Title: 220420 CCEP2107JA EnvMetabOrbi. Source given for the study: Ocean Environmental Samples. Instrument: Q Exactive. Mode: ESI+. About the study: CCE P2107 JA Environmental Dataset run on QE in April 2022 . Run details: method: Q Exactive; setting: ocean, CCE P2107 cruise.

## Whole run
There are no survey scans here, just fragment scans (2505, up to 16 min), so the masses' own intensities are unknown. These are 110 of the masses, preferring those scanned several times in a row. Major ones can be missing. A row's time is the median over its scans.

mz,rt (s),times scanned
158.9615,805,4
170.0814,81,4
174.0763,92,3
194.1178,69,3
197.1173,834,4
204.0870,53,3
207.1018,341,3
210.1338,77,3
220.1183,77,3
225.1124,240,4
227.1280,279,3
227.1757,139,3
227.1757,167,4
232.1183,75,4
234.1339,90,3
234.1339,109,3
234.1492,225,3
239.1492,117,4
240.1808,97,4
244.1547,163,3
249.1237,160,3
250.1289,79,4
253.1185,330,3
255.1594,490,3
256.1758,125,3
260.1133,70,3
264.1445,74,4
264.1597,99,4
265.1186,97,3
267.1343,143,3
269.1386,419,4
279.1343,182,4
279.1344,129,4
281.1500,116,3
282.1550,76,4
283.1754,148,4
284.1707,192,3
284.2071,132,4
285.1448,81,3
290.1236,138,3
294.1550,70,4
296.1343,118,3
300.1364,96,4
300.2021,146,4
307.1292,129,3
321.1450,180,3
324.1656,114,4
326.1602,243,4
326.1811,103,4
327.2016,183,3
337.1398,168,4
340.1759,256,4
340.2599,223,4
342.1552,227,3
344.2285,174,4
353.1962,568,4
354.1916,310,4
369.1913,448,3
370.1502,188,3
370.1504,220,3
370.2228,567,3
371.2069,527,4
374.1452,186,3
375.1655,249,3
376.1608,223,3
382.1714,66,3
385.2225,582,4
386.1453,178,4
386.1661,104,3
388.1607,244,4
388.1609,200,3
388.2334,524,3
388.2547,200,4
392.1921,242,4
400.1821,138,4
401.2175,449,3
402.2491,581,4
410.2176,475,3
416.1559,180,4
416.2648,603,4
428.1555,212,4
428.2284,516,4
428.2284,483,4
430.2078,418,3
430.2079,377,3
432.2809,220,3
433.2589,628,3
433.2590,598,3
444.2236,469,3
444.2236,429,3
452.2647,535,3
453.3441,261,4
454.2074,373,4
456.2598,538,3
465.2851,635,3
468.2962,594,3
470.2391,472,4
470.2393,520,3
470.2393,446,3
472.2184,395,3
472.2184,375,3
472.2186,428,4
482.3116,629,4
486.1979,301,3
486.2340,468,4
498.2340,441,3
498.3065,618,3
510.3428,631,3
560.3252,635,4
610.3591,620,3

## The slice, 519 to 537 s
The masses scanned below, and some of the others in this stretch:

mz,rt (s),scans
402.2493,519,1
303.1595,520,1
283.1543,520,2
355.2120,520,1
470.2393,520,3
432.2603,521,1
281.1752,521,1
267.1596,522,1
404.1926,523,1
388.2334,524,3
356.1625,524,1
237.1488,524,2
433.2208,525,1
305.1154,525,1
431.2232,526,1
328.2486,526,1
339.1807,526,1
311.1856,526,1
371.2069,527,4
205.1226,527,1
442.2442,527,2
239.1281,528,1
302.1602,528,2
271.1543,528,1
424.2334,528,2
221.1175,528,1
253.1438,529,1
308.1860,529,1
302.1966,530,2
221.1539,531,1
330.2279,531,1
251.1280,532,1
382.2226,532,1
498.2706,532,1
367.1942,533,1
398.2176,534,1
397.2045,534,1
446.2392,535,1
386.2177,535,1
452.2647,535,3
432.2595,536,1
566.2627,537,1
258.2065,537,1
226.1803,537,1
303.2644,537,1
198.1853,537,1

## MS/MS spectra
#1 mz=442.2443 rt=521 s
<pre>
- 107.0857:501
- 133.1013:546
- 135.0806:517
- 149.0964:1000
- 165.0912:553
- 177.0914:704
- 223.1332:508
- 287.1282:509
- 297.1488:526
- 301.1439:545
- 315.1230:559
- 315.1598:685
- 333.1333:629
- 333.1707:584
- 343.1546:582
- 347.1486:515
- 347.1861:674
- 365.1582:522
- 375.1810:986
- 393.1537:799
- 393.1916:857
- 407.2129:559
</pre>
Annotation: C22H36NO8+; most likely C22H32O8 as [M+NH4]+. No structure assigned.
Peak formulas, by exact mass: 393.1916: C21H29O7+; 375.1810: C21H27O6+; 347.1861: C20H27O5+; 347.1486: C19H23O6+; 343.1546: C20H23O5+; 333.1707: C19H25O5+; 315.1598: C19H23O4+; 297.1488: C19H21O3+; 223.1332: C13H19O3+; 177.0914: C11H13O2+; 165.0912: C10H13O2+; 149.0964: C10H13O+; 135.0806: C9H11O+; 133.1013: C10H13+; 107.0857: C8H11+

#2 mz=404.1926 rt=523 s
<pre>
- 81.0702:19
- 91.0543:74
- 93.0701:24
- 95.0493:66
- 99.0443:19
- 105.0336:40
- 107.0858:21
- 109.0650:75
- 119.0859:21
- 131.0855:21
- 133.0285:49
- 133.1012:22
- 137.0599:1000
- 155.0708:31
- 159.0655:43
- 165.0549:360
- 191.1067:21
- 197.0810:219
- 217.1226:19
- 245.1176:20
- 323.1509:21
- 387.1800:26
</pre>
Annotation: Ion formula probably C18H30NO9+.
Peak formulas, by exact mass: 197.0810: C10H13O4+; 165.0549: C9H9O3+; 159.0655: C7H11O4+; 137.0599: C8H9O2+; 133.0285: C8H5O2+; 109.0650: C7H9O+; 105.0336: C7H5O+; 95.0493: C6H7O+; 91.0543: C7H7+

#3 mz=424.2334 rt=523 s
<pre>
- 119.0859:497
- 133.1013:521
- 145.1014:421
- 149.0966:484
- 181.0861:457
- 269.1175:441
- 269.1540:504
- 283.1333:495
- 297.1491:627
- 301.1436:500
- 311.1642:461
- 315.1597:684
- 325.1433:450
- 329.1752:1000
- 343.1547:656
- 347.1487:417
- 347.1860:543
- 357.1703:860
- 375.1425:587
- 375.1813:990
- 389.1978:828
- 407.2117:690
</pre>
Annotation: C22H34NO7+; most likely C22H30O7 as [M+NH4]+. No structure assigned.
Peak formulas, by exact mass: 375.1813: C21H27O6+; 357.1703: C21H25O5+; 347.1860: C20H27O5+ (loss of C2H7NO2); 347.1487: C19H23O6+; 343.1547: C20H23O5+; 329.1752: C20H25O4+; 325.1433: C20H21O4+; 315.1597: C19H23O4+; 311.1642: C20H23O3+; 297.1491: C19H21O3+; 181.0861: C10H13O3+; 149.0966: C10H13O+; 145.1014: C11H13+; 133.1013: C10H13+; 119.0859: C9H11+

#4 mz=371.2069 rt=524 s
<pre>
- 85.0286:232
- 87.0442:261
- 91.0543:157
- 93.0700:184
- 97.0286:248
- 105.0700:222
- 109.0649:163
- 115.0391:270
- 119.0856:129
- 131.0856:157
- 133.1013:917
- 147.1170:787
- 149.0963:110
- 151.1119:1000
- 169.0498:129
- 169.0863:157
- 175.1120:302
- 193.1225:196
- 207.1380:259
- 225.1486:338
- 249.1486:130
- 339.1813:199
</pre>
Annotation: Composition C19H31O7+; not identified further.
Peak formulas, by exact mass: 339.1813: C18H27O6+ (loss of CH4O); 249.1486: C15H21O3+; 225.1486: C13H21O3+; 207.1380: C13H19O2+; 193.1225: C12H17O2+; 175.1120: C12H15O+; 169.0863: C9H13O3+; 169.0498: C8H9O4+; 151.1119: C10H15O+; 149.0963: C10H13O+; 147.1170: C11H15+; 133.1013: C10H13+; 131.0856: C10H11+; 119.0856: C9H11+; 115.0391: C5H7O3+; 109.0649: C7H9O+; 105.0700: C8H9+; 97.0286: C5H5O2+; 93.0700: C7H9+; 91.0543: C7H7+; 87.0442: C4H7O2+; 85.0286: C4H5O2+

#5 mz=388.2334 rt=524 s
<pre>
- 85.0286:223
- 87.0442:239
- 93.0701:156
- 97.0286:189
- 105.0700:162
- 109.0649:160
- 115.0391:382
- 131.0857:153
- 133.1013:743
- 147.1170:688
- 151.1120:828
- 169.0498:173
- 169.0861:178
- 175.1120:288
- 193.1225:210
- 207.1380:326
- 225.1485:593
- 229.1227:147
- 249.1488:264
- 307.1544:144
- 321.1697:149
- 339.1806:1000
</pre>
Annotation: C19H34NO7+; most likely C19H30O7 as [M+NH4]+. No structure assigned.
Peak formulas, by exact mass: 339.1806: C18H27O6+; 321.1697: C18H25O5+; 307.1544: C17H23O5+; 225.1485: C13H21O3+; 207.1380: C13H19O2+; 193.1225: C12H17O2+; 175.1120: C12H15O+; 169.0861: C9H13O3+; 169.0498: C8H9O4+; 151.1120: C10H15O+; 147.1170: C11H15+; 133.1013: C10H13+; 131.0857: C10H11+; 115.0391: C5H7O3+; 109.0649: C7H9O+; 105.0700: C8H9+; 97.0286: C5H5O2+; 93.0701: C7H9+; 87.0442: C4H7O2+; 85.0286: C4H5O2+

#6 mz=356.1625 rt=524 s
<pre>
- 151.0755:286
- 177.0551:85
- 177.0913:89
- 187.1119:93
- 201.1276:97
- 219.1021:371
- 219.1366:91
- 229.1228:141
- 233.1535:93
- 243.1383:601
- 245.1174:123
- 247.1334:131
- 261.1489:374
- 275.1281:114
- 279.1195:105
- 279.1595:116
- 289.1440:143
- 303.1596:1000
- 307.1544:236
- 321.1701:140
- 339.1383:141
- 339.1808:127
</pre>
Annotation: Reads as calcium adduct ion (CaC15H28N2O5+).

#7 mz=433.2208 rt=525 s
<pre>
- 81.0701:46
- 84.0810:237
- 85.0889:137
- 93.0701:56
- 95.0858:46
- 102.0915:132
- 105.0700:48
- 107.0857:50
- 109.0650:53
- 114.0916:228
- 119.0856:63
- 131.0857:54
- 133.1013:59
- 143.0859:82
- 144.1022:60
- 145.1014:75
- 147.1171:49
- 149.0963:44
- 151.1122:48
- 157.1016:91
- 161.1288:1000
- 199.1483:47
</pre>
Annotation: Small ions: 161.1288 C7H17N2O2+, 157.1016 C12H13+, 145.1014 C11H13+, 144.1022 C7H14NO2+, 143.0859 C11H11+, 133.1013 C10H13+, 131.0857 C10H11+, 119.0856 C9H11+, 114.0916 C6H12NO+, 109.0650 C7H9O+, 102.0915 C5H12NO+, 93.0701 C7H9+, 84.0810 C5H10N+. Tentative formulas, best first: C20H29N6O5+ 0.13.

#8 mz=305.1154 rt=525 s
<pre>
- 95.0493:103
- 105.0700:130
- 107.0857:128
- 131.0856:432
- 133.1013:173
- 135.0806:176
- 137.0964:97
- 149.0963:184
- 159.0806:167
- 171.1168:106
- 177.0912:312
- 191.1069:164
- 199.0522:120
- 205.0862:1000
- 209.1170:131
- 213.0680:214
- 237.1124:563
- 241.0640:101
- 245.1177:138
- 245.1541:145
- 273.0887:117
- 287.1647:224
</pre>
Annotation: Ion formula probably C15H22KO4+. Another ion of the same compound would help confirm this.
Peak formulas, by exact mass: 273.0887: C14H18KO3+ (loss of CH4O); 237.1124: C13H17O4+ (loss of C2H5K); 213.0680: C12H14KO+ (loss of C3H8O3); 209.1170: C12H17O3+ (loss of C3H5KO); 205.0862: C12H13O3+; 199.0522: C11H12KO+; 191.1069: C12H15O2+; 177.0912: C11H13O2+; 171.1168: C13H15+; 159.0806: C11H11O+; 149.0963: C10H13O+; 137.0964: C9H13O+; 135.0806: C9H11O+; 133.1013: C10H13+; 131.0856: C10H11+; 107.0857: C8H11+; 105.0700: C8H9+; 95.0493: C6H7O+

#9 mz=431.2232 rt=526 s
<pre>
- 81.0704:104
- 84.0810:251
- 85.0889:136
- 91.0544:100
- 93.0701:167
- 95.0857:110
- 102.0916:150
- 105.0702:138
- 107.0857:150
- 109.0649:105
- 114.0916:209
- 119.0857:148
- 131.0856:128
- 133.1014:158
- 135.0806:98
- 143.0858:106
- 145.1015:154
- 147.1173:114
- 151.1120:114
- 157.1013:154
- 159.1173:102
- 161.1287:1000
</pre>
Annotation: Small ions: 161.1287 C7H17N2O2+, 159.1173 C12H15+, 157.1013 C12H13+, 151.1120 C10H15O+, 147.1173 C11H15+, 145.1015 C11H13+, 143.0858 C11H11+, 135.0806 C9H11O+, 133.1014 C10H13+, 131.0856 C10H11+, 119.0857 C9H11+, 114.0916 C6H12NO+, 109.0649 C7H9O+, 107.0857 C8H11+, 105.0702 C8H9+, 102.0916 C5H12NO+, 95.0857 C7H11+, 93.0701 C7H9+, 91.0544 C7H7+, 84.0810 C5H10N+, 81.0704 C6H9+.

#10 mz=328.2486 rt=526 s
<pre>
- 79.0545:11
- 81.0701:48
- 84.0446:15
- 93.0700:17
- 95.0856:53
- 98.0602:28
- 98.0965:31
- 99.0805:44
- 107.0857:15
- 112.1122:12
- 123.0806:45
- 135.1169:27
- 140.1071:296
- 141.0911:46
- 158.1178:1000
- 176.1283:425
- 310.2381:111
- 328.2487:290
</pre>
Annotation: C18H33NO4, [M+H]+: C1CCCCCC(=O)NC(CC(C)C)C(O)CC(=O)OC(C)C1 or an isomer (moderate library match).
Peak formulas, by exact mass: 328.2487: C18H34NO4+ precursor; 310.2381: C18H32NO3+ (loss of H2O); 176.1283: C8H18NO3+; 158.1178: C8H16NO2+; 140.1071: C8H14NO+; 135.1169: C10H15+; 123.0806: C8H11O+; 112.1122: C7H14N+; 107.0857: C8H11+

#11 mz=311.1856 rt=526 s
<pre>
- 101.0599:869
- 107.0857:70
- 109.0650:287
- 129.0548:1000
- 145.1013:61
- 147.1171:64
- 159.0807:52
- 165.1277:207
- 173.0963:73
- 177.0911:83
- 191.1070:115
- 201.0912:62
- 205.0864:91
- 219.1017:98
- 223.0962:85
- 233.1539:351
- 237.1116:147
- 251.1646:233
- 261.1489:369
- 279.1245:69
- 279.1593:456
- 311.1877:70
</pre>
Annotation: C17H27O5+; most likely C17H26O5 as [M+H]+. No structure assigned.
Peak formulas, by exact mass: 311.1877: C17H27O5+ precursor; 279.1593: C16H23O4+ (loss of CH4O); 261.1489: C16H21O3+; 251.1646: C15H23O3+ (loss of C2H4O2); 237.1116: C13H17O4+ (loss of C4H10O); 233.1539: C15H21O2+ (loss of C2H6O3); 223.0962: C12H15O4+ (loss of C5H12O); 191.1070: C12H15O2+; 177.0911: C11H13O2+; 165.1277: C11H17O+; 159.0807: C11H11O+; 147.1171: C11H15+; 145.1013: C11H13+; 129.0548: C6H9O3+; 109.0650: C7H9O+; 107.0857: C8H11+; 101.0599: C5H9O2+

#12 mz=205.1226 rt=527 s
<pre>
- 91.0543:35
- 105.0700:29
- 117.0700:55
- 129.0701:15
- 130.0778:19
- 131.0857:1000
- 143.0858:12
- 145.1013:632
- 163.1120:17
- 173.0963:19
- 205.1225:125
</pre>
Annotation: Composition C13H17O2+; not identified further.
Peak formulas, by exact mass: 205.1225: C13H17O2+ precursor; 145.1013: C11H13+ (loss of C2H4O2); 131.0857: C10H11+ (loss of C3H6O2); 117.0700: C9H9+ (loss of C4H8O2)

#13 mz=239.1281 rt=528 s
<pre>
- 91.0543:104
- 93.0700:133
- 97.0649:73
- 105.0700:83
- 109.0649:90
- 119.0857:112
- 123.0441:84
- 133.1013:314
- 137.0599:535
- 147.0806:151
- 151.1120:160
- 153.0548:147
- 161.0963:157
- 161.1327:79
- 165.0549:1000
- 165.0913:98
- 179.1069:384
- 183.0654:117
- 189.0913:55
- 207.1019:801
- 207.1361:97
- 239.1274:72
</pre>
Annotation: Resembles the [M+H]+ spectrum of Methyl jasmonate (CCC=CCC1C(=O)CCC1CC(=O)OC, m/z 225.1485); the precursor differs by +O -H2. (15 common, 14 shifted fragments) Formula C13H18O4, [M+H]+. The formula is firmer than the structure.
Peak formulas, by exact mass: 239.1274: C13H19O4+ precursor; 207.1019: C12H15O3+ (loss of CH4O); 189.0913: C12H13O2+; 183.0654: C9H11O4+ (loss of C4H8); 179.1069: C11H15O2+ (loss of C2H4O2); 165.0913: C10H13O2+ (loss of C3H6O2); 165.0549: C9H9O3+ (loss of C4H10O); 161.1327: C12H17+ (loss of CH2O4); 161.0963: C11H13O+ (loss of C2H6O3); 151.1120: C10H15O+ (loss of C3H4O3); 147.0806: C10H11O+ (loss of C3H8O3); 137.0599: C8H9O2+; 133.1013: C10H13+; 123.0441: C7H7O2+; 119.0857: C9H11+; 109.0649: C7H9O+; 105.0700: C8H9+; 97.0649: C6H9O+; 93.0700: C7H9+; 91.0543: C7H7+

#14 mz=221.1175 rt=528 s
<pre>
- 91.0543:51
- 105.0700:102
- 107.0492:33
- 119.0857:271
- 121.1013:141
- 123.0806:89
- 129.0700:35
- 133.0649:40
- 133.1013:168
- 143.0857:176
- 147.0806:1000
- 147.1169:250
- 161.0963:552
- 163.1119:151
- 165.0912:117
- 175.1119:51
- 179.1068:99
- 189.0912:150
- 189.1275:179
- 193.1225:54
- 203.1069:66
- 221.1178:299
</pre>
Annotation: Composition C13H17O3+; not identified further.
Peak formulas, by exact mass: 221.1178: C13H17O3+ precursor; 203.1069: C13H15O2+ (loss of H2O); 193.1225: C12H17O2+ (loss of CO); 189.0912: C12H13O2+ (loss of CH4O); 179.1068: C11H15O2+ (loss of C2H2O); 175.1119: C12H15O+ (loss of CH2O2); 165.0912: C10H13O2+ (loss of C3H4O); 163.1119: C11H15O+ (loss of C2H2O2); 161.0963: C11H13O+ (loss of C2H4O2); 147.1169: C11H15+ (loss of C2H2O3); 147.0806: C10H11O+ (loss of C3H6O2); 143.0857: C11H11+ (loss of C2H6O3); 133.1013: C10H13+ (loss of C3H4O3); 123.0806: C8H11O+ (loss of C5H6O2); 121.1013: C9H13+; 119.0857: C9H11+; 105.0700: C8H9+; 91.0543: C7H7+

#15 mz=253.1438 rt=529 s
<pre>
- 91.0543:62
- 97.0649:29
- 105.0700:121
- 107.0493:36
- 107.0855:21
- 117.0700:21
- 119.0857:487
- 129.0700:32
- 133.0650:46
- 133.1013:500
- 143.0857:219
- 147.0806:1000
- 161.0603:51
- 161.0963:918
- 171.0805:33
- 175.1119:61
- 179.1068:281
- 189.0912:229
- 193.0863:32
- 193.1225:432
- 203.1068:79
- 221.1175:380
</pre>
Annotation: Composition C14H21O4+; not identified further.
Peak formulas, by exact mass: 221.1175: C13H17O3+ (loss of CH4O); 203.1068: C13H15O2+; 193.1225: C12H17O2+ (loss of C2H4O2); 189.0912: C12H13O2+; 179.1068: C11H15O2+ (loss of C3H6O2); 175.1119: C12H15O+ (loss of C2H6O3); 161.0963: C11H13O+ (loss of C3H8O3); 147.0806: C10H11O+; 143.0857: C11H11+; 133.1013: C10H13+; 133.0650: C9H9O+; 119.0857: C9H11+; 105.0700: C8H9+; 91.0543: C7H7+

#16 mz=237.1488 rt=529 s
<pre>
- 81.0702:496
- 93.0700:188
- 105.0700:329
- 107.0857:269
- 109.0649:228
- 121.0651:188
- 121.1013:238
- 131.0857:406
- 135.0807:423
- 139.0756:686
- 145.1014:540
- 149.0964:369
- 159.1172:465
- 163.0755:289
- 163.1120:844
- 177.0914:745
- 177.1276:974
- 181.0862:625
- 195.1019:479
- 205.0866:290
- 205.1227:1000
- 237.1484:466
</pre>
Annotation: Composition C14H21O3+; not identified further.
Peak formulas, by exact mass: 237.1484: C14H21O3+ precursor; 205.1227: C13H17O2+ (loss of CH4O); 195.1019: C11H15O3+ (loss of C3H6); 181.0862: C10H13O3+ (loss of C4H8); 177.1276: C12H17O+ (loss of C2H4O2); 177.0914: C11H13O2+ (loss of C3H8O); 163.1120: C11H15O+ (loss of C3H6O2); 163.0755: C10H11O2+ (loss of C4H10O); 159.1172: C12H15+ (loss of C2H6O3); 149.0964: C10H13O+ (loss of C4H8O2); 145.1014: C11H13+ (loss of C3H8O3); 139.0756: C8H11O2+ (loss of C6H10O); 135.0807: C9H11O+; 131.0857: C10H11+; 121.1013: C9H13+; 121.0651: C8H9O+; 109.0649: C7H9O+; 107.0857: C8H11+; 105.0700: C8H9+; 93.0700: C7H9+; 81.0702: C6H9+

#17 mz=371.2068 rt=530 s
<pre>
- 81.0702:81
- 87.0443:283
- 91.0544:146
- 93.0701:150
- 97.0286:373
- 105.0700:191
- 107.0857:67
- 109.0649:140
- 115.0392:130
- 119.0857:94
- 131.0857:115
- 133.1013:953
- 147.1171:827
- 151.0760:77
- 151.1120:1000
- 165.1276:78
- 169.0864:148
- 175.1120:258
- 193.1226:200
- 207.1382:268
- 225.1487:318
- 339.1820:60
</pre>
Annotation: Appears at about the same time as scan 5, and the two masses fit one molecule, C19H30O7, as [M+NH4]+ there and [M+H]+ here. The ion is then C19H31O7+.
Peak formulas, by exact mass: 225.1487: C13H21O3+; 207.1382: C13H19O2+; 193.1226: C12H17O2+; 175.1120: C12H15O+; 169.0864: C9H13O3+; 165.1276: C11H17O+; 151.1120: C10H15O+; 151.0760: C9H11O2+; 147.1171: C11H15+; 133.1013: C10H13+; 131.0857: C10H11+; 119.0857: C9H11+; 115.0392: C5H7O3+; 109.0649: C7H9O+; 107.0857: C8H11+; 105.0700: C8H9+; 97.0286: C5H5O2+; 93.0701: C7H9+; 91.0544: C7H7+; 87.0443: C4H7O2+; 81.0702: C6H9+

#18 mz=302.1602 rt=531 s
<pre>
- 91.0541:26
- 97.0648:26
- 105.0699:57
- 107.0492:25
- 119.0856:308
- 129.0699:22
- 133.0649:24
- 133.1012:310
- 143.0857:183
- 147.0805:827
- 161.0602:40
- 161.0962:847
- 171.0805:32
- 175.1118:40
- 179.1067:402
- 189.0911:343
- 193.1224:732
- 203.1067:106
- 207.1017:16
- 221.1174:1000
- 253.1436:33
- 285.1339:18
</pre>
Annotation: C14H24NO6+; most likely C14H20O6 as [M+NH4]+. No structure assigned.
Peak formulas, by exact mass: 221.1174: C13H17O3+; 203.1067: C13H15O2+; 193.1224: C12H17O2+; 189.0911: C12H13O2+; 179.1067: C11H15O2+; 175.1118: C12H15O+; 161.0962: C11H13O+; 161.0602: C10H9O2+; 147.0805: C10H11O+; 143.0857: C11H11+; 133.1012: C10H13+; 119.0856: C9H11+; 105.0699: C8H9+

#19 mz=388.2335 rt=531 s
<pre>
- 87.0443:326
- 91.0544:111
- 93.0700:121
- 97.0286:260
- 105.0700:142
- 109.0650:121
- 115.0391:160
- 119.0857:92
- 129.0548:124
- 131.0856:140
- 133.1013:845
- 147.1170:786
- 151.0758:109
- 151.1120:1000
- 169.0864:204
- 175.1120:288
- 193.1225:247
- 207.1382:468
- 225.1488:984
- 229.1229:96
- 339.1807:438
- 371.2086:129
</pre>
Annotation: C19H34NO7+; most likely C19H30O7 as [M+NH4]+. No structure assigned.
Peak formulas, by exact mass: 339.1807: C18H27O6+; 225.1488: C13H21O3+; 207.1382: C13H19O2+; 193.1225: C12H17O2+; 175.1120: C12H15O+; 169.0864: C9H13O3+; 151.1120: C10H15O+; 151.0758: C9H11O2+; 147.1170: C11H15+; 133.1013: C10H13+; 131.0856: C10H11+; 129.0548: C6H9O3+; 119.0857: C9H11+; 115.0391: C5H7O3+; 109.0650: C7H9O+; 105.0700: C8H9+; 97.0286: C5H5O2+; 93.0700: C7H9+; 91.0544: C7H7+; 87.0443: C4H7O2+

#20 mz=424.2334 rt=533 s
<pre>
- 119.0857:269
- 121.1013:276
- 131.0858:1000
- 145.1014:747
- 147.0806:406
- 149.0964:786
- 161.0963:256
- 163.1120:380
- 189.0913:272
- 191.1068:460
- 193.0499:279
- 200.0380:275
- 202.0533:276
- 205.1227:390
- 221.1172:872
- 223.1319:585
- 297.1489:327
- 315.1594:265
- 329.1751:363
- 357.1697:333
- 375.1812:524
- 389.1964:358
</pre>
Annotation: C22H34NO7+; most likely C22H30O7 as [M+NH4]+. No structure assigned.
Peak formulas, by exact mass: 389.1964: C22H29O6+ (loss of H2O + NH3); 375.1812: C21H27O6+; 357.1697: C21H25O5+; 329.1751: C20H25O4+; 315.1594: C19H23O4+; 297.1489: C19H21O3+; 221.1172: C13H17O3+; 205.1227: C13H17O2+; 193.0499: C10H9O4+; 191.1068: C12H15O2+; 189.0913: C12H13O2+; 163.1120: C11H15O+; 161.0963: C11H13O+; 149.0964: C10H13O+; 147.0806: C10H11O+; 145.1014: C11H13+; 131.0858: C10H11+; 121.1013: C9H13+; 119.0857: C9H11+

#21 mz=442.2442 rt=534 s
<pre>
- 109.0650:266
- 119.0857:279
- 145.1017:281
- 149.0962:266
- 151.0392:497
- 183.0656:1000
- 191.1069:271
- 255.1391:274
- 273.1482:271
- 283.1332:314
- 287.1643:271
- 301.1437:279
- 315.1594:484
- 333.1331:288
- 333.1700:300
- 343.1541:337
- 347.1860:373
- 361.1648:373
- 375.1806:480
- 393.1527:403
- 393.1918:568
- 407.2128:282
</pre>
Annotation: Composition C22H36NO8+; not identified further.
Peak formulas, by exact mass: 393.1918: C21H29O7+; 375.1806: C21H27O6+; 361.1648: C20H25O6+; 347.1860: C20H27O5+; 343.1541: C20H23O5+; 333.1700: C19H25O5+; 315.1594: C19H23O4+; 191.1069: C12H15O2+; 183.0656: C9H11O4+; 151.0392: C8H7O3+; 149.0962: C10H13O+; 145.1017: C11H13+; 119.0857: C9H11+; 109.0650: C7H9O+

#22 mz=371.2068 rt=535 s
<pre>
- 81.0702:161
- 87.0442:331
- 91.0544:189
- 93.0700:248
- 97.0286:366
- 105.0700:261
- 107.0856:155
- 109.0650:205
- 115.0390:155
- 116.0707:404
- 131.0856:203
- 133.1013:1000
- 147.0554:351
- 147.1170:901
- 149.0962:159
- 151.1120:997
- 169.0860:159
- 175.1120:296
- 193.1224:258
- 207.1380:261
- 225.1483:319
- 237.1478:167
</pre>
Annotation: Elutes with scan 5, and together they fit one molecule, C19H30O7, as [M+NH4]+ there and [M+H]+ here. So this ion is probably C19H31O7+.
Peak formulas, by exact mass: 225.1483: C13H21O3+; 207.1380: C13H19O2+; 193.1224: C12H17O2+; 175.1120: C12H15O+; 169.0860: C9H13O3+; 151.1120: C10H15O+; 149.0962: C10H13O+; 147.1170: C11H15+; 133.1013: C10H13+; 131.0856: C10H11+; 115.0390: C5H7O3+; 109.0650: C7H9O+; 107.0856: C8H11+; 105.0700: C8H9+; 97.0286: C5H5O2+; 93.0700: C7H9+; 91.0544: C7H7+; 87.0442: C4H7O2+; 81.0702: C6H9+

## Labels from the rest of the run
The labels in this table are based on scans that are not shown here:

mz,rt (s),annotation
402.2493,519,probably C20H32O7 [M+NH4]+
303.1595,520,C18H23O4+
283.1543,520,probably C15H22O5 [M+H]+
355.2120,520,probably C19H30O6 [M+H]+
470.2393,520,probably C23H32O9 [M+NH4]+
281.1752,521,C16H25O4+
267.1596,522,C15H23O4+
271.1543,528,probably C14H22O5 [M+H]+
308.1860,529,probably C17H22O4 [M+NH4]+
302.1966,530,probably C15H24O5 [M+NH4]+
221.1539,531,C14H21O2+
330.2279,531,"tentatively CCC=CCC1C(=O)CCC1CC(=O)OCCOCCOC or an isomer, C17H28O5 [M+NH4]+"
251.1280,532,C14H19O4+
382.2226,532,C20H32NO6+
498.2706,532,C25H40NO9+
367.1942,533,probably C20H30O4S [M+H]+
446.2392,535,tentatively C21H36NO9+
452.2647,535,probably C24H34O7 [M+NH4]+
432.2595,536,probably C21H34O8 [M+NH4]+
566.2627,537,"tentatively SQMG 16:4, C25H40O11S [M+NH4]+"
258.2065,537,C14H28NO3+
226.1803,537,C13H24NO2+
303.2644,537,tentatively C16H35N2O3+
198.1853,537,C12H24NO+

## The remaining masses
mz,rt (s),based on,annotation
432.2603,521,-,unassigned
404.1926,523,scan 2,tentatively C18H30NO9+
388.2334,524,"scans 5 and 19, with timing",probably [M+NH4]+ of the molecule that gives 371.2069 (C19H30O7)
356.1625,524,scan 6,probably a calcium adduct ion
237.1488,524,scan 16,C14H21O3+
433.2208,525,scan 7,unassigned
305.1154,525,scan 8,tentatively C15H22KO4+
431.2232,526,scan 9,unassigned
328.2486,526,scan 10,"tentatively CC(C)CC1NC(=O)CCCCCCCC(C)OC(=O)CC1O or an isomer, C18H33NO4 [M+H]+"
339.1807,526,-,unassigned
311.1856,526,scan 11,probably C17H26O5 [M+H]+
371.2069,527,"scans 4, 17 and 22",probably C19H30O7 [M+H]+
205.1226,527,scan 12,C13H17O2+
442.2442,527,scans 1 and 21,probably C22H32O8 [M+NH4]+
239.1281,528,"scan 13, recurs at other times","probably C13H18O4 [M+H]+ (perhaps background, or a peak's tail)"
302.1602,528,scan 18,probably C14H20O6 [M+NH4]+
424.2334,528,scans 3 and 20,probably C22H30O7 [M+NH4]+
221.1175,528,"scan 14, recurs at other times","C13H17O3+ (perhaps background, or a peak's tail)"
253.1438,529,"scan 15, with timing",probably [M+H-H2O]+ of the molecule that gives 271.1543 (C14H22O5)
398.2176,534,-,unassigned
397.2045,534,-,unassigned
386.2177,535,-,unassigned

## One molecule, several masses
- At 527 s, 2 masses probably come from one molecule, C19H30O7: 371.2069 [M+H]+ and 388.2334 [M+NH4]+.
- At 528 s, 2 masses probably come from one molecule, C14H22O5: 271.1543 [M+H]+ and 253.1438 [M+H-H2O]+.